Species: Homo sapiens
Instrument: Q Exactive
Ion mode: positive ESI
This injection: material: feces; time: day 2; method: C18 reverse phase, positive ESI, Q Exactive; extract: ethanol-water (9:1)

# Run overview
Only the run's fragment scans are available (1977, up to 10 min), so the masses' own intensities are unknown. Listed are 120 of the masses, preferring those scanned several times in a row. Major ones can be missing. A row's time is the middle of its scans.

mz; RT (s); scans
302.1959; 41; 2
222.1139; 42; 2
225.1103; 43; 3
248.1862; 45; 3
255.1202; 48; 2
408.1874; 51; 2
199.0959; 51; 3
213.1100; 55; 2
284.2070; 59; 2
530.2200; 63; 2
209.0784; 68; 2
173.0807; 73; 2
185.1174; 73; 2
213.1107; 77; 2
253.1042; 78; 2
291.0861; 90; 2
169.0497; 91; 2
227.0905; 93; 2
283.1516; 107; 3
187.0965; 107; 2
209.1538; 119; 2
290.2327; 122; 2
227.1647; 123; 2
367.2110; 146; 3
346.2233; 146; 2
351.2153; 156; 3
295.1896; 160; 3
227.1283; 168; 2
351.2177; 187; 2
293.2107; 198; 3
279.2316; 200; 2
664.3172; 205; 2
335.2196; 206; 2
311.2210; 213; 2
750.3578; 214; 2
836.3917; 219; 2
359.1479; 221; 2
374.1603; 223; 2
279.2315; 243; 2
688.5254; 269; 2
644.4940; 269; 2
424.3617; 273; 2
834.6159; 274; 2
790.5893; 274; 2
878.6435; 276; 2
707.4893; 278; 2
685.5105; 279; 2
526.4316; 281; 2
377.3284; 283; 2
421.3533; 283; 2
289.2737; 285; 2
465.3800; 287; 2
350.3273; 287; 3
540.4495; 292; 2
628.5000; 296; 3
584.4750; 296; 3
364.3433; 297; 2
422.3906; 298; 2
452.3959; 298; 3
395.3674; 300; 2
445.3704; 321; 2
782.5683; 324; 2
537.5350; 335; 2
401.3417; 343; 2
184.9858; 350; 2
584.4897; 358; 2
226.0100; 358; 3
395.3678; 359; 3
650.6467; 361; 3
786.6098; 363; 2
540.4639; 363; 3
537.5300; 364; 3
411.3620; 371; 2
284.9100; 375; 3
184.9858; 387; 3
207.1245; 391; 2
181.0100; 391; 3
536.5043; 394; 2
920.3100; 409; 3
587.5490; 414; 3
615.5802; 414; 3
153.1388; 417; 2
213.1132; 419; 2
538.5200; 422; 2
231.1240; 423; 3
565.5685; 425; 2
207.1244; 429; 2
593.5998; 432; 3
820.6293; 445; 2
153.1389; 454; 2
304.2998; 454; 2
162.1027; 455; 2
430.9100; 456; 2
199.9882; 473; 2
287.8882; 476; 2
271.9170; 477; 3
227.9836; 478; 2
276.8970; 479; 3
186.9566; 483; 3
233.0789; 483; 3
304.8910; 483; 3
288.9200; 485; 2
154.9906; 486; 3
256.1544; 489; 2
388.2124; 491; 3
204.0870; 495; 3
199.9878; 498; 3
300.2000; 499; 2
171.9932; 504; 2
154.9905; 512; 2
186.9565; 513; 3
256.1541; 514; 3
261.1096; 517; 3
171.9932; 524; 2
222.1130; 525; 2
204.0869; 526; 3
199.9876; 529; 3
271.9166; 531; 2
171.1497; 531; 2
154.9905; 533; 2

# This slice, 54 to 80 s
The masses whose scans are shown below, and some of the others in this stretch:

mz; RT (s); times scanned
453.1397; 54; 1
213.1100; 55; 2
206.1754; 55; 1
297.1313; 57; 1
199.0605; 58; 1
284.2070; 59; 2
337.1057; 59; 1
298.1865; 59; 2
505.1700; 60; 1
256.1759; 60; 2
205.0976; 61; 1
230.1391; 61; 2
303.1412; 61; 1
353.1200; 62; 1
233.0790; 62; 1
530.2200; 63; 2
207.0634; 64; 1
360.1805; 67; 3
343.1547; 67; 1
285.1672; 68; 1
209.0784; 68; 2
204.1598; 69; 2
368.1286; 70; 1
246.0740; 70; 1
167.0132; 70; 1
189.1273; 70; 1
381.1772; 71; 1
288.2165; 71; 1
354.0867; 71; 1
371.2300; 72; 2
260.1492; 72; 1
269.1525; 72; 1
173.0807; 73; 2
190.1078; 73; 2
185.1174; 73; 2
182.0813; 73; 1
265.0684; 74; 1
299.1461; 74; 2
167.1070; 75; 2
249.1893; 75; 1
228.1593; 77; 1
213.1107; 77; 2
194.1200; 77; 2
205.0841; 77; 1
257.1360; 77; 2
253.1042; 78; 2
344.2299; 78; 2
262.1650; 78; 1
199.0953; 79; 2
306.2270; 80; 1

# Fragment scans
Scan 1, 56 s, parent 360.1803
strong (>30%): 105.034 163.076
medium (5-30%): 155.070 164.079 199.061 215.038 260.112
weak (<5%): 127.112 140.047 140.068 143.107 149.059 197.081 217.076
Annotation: Tentatively Di(propylene glycol) dibenzoate, CC(COCC(C)OC(=O)c1ccccc1)OC(=O)c1ccccc1 (C20H22O5, [M+NH4]+). Likely class: Benzene and substituted derivatives.
Ranked candidates for C20H22O5 [M+NH4]+:
- 0.60 Di(propylene glycol) dibenzoate, CC(COCC(C)OC(=O)c1ccccc1)OC(=O)c1ccccc1
- 0.14 2-(2-benzoyloxypropoxy)propyl benzoate, CC(COC(=O)c1ccccc1)OCC(C)OC(=O)c1ccccc1
- 0.06 2-(1-benzoyloxypropan-2-yloxy)propyl benzoate, CC(COC(=O)c1ccccc1)OC(C)COC(=O)c1ccccc1
- 0.04 3-(3-benzoyloxypropoxy)propyl benzoate, O=C(OCCCOCCCOC(=O)c1ccccc1)c1ccccc1
- 0.16 something else
Peak formulas, by exact mass:
- m/z 105.034 C7H5O+
- m/z 143.107 C8H15O2+
- m/z 149.059 C9H9O2+
- m/z 155.070 C8H11O3+
- m/z 163.076 C10H11O2+
- m/z 199.061 C9H11O5+

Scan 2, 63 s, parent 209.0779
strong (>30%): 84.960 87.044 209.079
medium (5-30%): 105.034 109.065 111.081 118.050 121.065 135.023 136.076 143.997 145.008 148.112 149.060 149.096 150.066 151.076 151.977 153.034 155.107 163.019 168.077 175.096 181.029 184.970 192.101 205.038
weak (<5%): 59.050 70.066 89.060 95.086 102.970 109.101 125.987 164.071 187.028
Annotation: By mass alone: 118.050 C4H8NO3+, 109.101 C8H13+, 95.086 C7H11+, 89.060 C4H9O2+, 87.044 C4H7O2+, 59.050 C3H7O+.

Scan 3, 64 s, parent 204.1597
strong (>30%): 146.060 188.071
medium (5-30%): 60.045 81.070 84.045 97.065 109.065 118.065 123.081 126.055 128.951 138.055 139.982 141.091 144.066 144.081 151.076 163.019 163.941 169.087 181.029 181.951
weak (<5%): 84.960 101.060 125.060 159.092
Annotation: Tentative composition C10H22NO3+. This scan alone may not settle the call. Some main peaks are unassigned, so the spectrum may be mixed.

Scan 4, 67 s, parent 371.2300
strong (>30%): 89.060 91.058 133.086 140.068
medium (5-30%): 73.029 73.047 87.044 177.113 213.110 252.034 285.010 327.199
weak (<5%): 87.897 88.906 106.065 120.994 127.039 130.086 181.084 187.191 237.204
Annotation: Likely Octaethylene glycol, OCCOCCOCCOCCOCCOCCOCCOCCO or a close isomer (C16H34O9, [M+H]+). Likely class: Organooxygen compounds.
Ranked candidates for C16H34O9 [M+H]+:
- 0.50 Octaethylene glycol, OCCOCCOCCOCCOCCOCCOCCOCCO
- 0.50 something else
Peak formulas, by exact mass:
- m/z 73.029 C3H5O2+
- m/z 87.044 C4H7O2+
- m/z 89.060 C4H9O2+
- m/z 127.039 C6H7O3+
- m/z 133.086 C6H13O3+
- m/z 177.113 C8H17O4+

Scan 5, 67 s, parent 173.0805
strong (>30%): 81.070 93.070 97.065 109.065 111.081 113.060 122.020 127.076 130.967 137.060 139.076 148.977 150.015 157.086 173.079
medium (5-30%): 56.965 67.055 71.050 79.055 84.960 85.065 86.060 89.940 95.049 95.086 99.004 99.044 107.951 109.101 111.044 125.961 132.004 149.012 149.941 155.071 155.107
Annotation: Mass differences fit 2 H2O to 137.060, CH2O2 to 127.076, C2H4O2 to 113.060, CH2O2 + H2O to 109.065. By mass alone: 95.086 C7H11+, 93.070 C7H9+, 81.070 C6H9+, 79.055 C6H7+, 67.055 C5H7+.

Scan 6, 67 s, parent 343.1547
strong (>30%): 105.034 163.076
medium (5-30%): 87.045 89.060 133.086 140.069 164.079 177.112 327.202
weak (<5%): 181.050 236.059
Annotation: Tentatively Di(propylene glycol) dibenzoate, CC(COCC(C)OC(=O)c1ccccc1)OC(=O)c1ccccc1 (C20H22O5, [M+H]+). Likely class: Benzene and substituted derivatives.
Ranked candidates for C20H22O5 [M+H]+:
- 0.59 Di(propylene glycol) dibenzoate, CC(COCC(C)OC(=O)c1ccccc1)OC(=O)c1ccccc1
- 0.11 2-(2-benzoyloxypropoxy)propyl benzoate, CC(COC(=O)c1ccccc1)OCC(C)OC(=O)c1ccccc1
- 0.10 3-(3-benzoyloxypropoxy)propyl benzoate, O=C(OCCCOCCCOC(=O)c1ccccc1)c1ccccc1
- 0.09 2-(1-benzoyloxypropan-2-yloxy)propyl benzoate, CC(COC(=O)c1ccccc1)OC(C)COC(=O)c1ccccc1
- 0.11 something else
Peak formulas, by exact mass:
- m/z 87.045 C4H7O2+
- m/z 105.034 C7H5O+
- m/z 163.076 C10H11O2+
- m/z 181.050 C9H9O4+

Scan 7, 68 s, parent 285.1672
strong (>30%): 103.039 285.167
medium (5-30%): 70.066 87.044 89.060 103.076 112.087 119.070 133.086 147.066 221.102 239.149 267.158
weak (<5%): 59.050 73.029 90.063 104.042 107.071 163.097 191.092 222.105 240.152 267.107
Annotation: Formula candidates: C10H25N2O7+, score 0.43. Mass differences fit H2O to 267.158. By mass alone: 119.070 C5H11O3+, 103.039 C4H7O3+, 89.060 C4H9O2+, 87.044 C4H7O2+, 73.029 C3H5O2+, 70.066 C4H8N+, 59.050 C3H7O+.

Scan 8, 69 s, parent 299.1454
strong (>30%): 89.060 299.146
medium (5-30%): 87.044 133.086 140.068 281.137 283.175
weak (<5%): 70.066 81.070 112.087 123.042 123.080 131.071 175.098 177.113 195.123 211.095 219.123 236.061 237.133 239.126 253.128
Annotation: Formula candidates: C10H23N2O8+, score 0.25. By mass alone: 89.060 C4H9O2+, 87.044 C4H7O2+, 81.070 C6H9+.

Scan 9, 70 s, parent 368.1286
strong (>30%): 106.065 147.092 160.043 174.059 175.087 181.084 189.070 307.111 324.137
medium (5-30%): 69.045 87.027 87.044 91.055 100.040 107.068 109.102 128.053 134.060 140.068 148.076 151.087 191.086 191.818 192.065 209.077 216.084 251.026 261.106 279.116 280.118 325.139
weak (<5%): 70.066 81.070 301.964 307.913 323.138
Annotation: C16H22N3O5S+; most likely C16H21N3O5S as [M+H]+. No structure assigned. Likely class: Carboxylic acids and derivatives.
Ranked candidates for C16H21N3O5S [M+H]+:
- 0.43 CC1(C)SC(C(NC(=O)C(N)c2ccccc2)C(=O)O)NC1C(=O)O
- 0.03 CC(C)(S)C(N=CC(NC(=O)C(N)c1ccccc1)C(=O)O)C(=O)O (in silico)
- 0.54 something else
Peak formulas, by exact mass:
- m/z 69.045 C3H5N2+
- m/z 70.066 C4H8N+
- m/z 81.070 C6H9+
- m/z 87.027 C4H7S+
- m/z 87.044 C4H7O2+
- m/z 91.055 C7H7+
- m/z 100.040 C4H6NO2+
- m/z 106.065 C7H8N+
- m/z 109.102 C8H13+
- m/z 128.053 C6H10NS+
- m/z 134.060 C8H8NO+
- m/z 147.092 C9H11N2+
- m/z 148.076 C9H10NO+
- m/z 151.087 C8H11N2O+
- m/z 160.043 C6H10NO2S+
- m/z 174.059 C7H12NO2S+
- m/z 175.087 C10H11N2O+
- m/z 181.084 C8H11N3O2+•
- m/z 192.065 C10H10NO3+
- m/z 216.084 C13H14NS+
- m/z 261.106 C14H17N2OS+
- m/z 279.116 C14H19N2O2S+
- m/z 307.111 C15H19N2O3S+
- m/z 324.137 C15H22N3O3S+

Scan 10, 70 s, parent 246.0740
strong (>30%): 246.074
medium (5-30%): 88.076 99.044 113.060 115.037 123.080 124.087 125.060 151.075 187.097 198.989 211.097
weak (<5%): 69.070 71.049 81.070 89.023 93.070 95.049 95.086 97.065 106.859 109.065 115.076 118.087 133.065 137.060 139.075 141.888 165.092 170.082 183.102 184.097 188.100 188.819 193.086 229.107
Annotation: Tentative composition C11H13NNaO4+. This scan alone may not settle the call.
Peak formulas, by exact mass:
- m/z 69.070 C5H9+
- m/z 71.049 C4H7O+
- m/z 81.070 C6H9+
- m/z 88.076 C4H10NO+
- m/z 89.023 C3H5O3+
- m/z 93.070 C7H9+
- m/z 95.049 C6H7O+
- m/z 95.086 C7H11+
- m/z 97.065 C6H9O+
- m/z 99.044 C5H7O2+
- m/z 109.065 C7H9O+
- m/z 113.060 C6H9O2+
- m/z 115.037 C3H8NaO3+
- m/z 115.076 C6H11O2+
- m/z 123.080 C8H11O+
- m/z 125.060 C7H9O2+
- m/z 133.065 C9H9O+
- m/z 137.060 C8H9O2+
- m/z 139.075 C8H11O2+
- m/z 151.075 C9H11O2+
- m/z 165.092 C10H13O2+
- m/z 170.082 C8H12NO3+
- m/z 193.086 C11H13O3+
- m/z 246.074 C11H13NNaO4+ (precursor)

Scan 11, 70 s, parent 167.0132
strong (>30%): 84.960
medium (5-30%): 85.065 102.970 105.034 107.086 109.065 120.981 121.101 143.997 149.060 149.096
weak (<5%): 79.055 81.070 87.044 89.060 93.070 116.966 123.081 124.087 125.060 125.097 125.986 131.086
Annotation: Likely calcium adduct ion: CaC5H7N2O2+. This scan alone may not settle the call.

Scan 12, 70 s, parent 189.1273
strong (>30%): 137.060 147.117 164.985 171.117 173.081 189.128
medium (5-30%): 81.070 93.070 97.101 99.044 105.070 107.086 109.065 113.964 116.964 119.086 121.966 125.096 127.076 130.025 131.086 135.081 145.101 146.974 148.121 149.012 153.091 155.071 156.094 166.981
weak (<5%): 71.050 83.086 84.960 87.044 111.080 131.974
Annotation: Tentative composition C13H17O+.

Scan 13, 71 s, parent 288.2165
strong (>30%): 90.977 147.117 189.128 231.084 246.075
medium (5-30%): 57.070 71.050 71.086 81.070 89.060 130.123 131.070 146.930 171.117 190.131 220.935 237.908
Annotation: Tentative composition C15H30NO4+. This scan alone may not settle the call.

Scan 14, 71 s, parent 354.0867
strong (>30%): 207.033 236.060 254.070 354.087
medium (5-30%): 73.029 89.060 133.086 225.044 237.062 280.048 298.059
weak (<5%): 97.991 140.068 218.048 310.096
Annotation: Mass differences fit C5H7NO3 to 225.044. By mass alone: 89.060 C4H9O2+, 73.029 C3H5O2+.

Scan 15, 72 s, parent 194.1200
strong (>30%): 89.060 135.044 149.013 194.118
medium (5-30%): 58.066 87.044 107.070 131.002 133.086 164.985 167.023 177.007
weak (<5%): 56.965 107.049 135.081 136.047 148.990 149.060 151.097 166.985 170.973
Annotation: C11H16NO2+; most likely C11H15NO2 as [M+H]+. No structure assigned.
Peak formulas, by exact mass:
- m/z 58.066 C3H8N+
- m/z 87.044 C4H7O2+
- m/z 135.044 C8H7O2+
- m/z 194.118 C11H16NO2+ (precursor)

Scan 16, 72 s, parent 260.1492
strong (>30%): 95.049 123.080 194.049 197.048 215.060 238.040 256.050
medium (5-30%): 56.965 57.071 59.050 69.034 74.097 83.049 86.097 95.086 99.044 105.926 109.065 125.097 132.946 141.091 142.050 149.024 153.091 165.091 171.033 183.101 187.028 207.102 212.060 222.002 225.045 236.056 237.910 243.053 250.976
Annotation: Tentative composition C12H22NO5+. Some main peaks are unassigned, so the spectrum may be mixed.

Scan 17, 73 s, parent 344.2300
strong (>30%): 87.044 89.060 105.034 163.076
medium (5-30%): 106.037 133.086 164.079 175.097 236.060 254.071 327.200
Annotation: Likely heptaethylene glycol, OCCOCCOCCOCCOCCOCCOCCO (C14H30O8, [M+NH4]+).
Ranked candidates for C14H30O8 [M+NH4]+:
- 0.72 heptaethylene glycol, OCCOCCOCCOCCOCCOCCOCCO
- 0.28 something else
Peak formulas, by exact mass:
- m/z 87.044 C4H7O2+
- m/z 89.060 C4H9O2+ from *CCOCCO
- m/z 105.034 C7H5O+
- m/z 133.086 C6H13O3+ from *CCOCCOCCO
- m/z 163.076 C10H11O2+
- m/z 175.097 C8H15O4+
- m/z 327.200 C14H31O8+

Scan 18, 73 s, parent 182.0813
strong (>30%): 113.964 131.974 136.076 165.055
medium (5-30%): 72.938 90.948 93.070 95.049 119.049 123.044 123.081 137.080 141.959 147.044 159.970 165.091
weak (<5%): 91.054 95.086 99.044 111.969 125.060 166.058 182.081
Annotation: Ion formula C9H12NO3+; adduct and structure open. Some main peaks are unassigned, so the spectrum may be mixed.

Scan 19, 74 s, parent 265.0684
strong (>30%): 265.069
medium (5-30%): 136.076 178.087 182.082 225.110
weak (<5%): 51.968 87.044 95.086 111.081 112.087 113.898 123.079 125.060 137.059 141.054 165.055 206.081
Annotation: Tentative composition C11H14NaO6+. This scan alone may not settle the call.

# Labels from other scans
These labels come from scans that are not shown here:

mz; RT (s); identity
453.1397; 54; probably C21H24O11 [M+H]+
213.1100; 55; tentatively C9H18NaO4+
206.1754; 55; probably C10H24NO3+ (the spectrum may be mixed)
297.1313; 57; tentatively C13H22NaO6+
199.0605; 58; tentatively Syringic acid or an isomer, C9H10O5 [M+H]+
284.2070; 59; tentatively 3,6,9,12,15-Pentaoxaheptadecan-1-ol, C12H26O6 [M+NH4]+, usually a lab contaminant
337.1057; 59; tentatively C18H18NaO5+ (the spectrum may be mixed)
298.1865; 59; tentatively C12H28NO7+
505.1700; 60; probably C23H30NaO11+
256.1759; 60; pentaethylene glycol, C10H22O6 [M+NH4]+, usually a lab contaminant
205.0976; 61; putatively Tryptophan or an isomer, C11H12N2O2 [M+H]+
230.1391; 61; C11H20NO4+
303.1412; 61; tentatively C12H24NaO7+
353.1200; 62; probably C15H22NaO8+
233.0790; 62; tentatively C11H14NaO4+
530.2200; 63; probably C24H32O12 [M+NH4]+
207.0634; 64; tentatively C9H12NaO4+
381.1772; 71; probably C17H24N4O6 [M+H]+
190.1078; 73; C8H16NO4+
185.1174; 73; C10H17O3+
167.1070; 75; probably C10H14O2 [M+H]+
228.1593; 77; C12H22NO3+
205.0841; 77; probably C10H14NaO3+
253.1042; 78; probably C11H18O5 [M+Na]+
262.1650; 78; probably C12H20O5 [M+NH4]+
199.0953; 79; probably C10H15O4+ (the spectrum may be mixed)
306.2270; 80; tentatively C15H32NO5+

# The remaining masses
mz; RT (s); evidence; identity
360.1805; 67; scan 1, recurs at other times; tentatively Di(propylene glycol) dibenzoate, C20H22O5 [M+NH4]+, usually a lab contaminant (perhaps background, or a peak's tail)
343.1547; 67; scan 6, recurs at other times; tentatively Di(propylene glycol) dibenzoate, C20H22O5 [M+H]+, usually a lab contaminant (perhaps background, or a peak's tail)
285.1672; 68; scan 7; unlabelled
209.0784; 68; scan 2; unlabelled
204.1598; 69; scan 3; tentatively C10H22NO3+ (the spectrum may be mixed)
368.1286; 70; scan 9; probably C16H21N3O5S [M+H]+
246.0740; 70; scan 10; tentatively C11H13NNaO4+
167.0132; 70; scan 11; probably a calcium adduct ion
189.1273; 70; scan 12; tentatively C13H17O+
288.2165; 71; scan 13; tentatively C15H30NO4+
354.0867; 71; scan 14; unlabelled
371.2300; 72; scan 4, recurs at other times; likely Octaethylene glycol or an isomer, C16H34O9 [M+H]+, usually a lab contaminant (perhaps background, or a peak's tail)
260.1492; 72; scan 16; tentatively C12H22NO5+ (the spectrum may be mixed)
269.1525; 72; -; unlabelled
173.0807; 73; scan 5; unlabelled
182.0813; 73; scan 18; probably C9H12NO3+ (the spectrum may be mixed)
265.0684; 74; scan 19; tentatively C11H14NaO6+
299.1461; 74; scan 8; unlabelled
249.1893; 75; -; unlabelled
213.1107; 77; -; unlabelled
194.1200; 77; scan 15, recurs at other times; probably C11H15NO2 [M+H]+ (perhaps background, or a peak's tail)
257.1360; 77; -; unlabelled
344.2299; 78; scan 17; likely heptaethylene glycol, C14H30O8 [M+NH4]+, usually a lab contaminant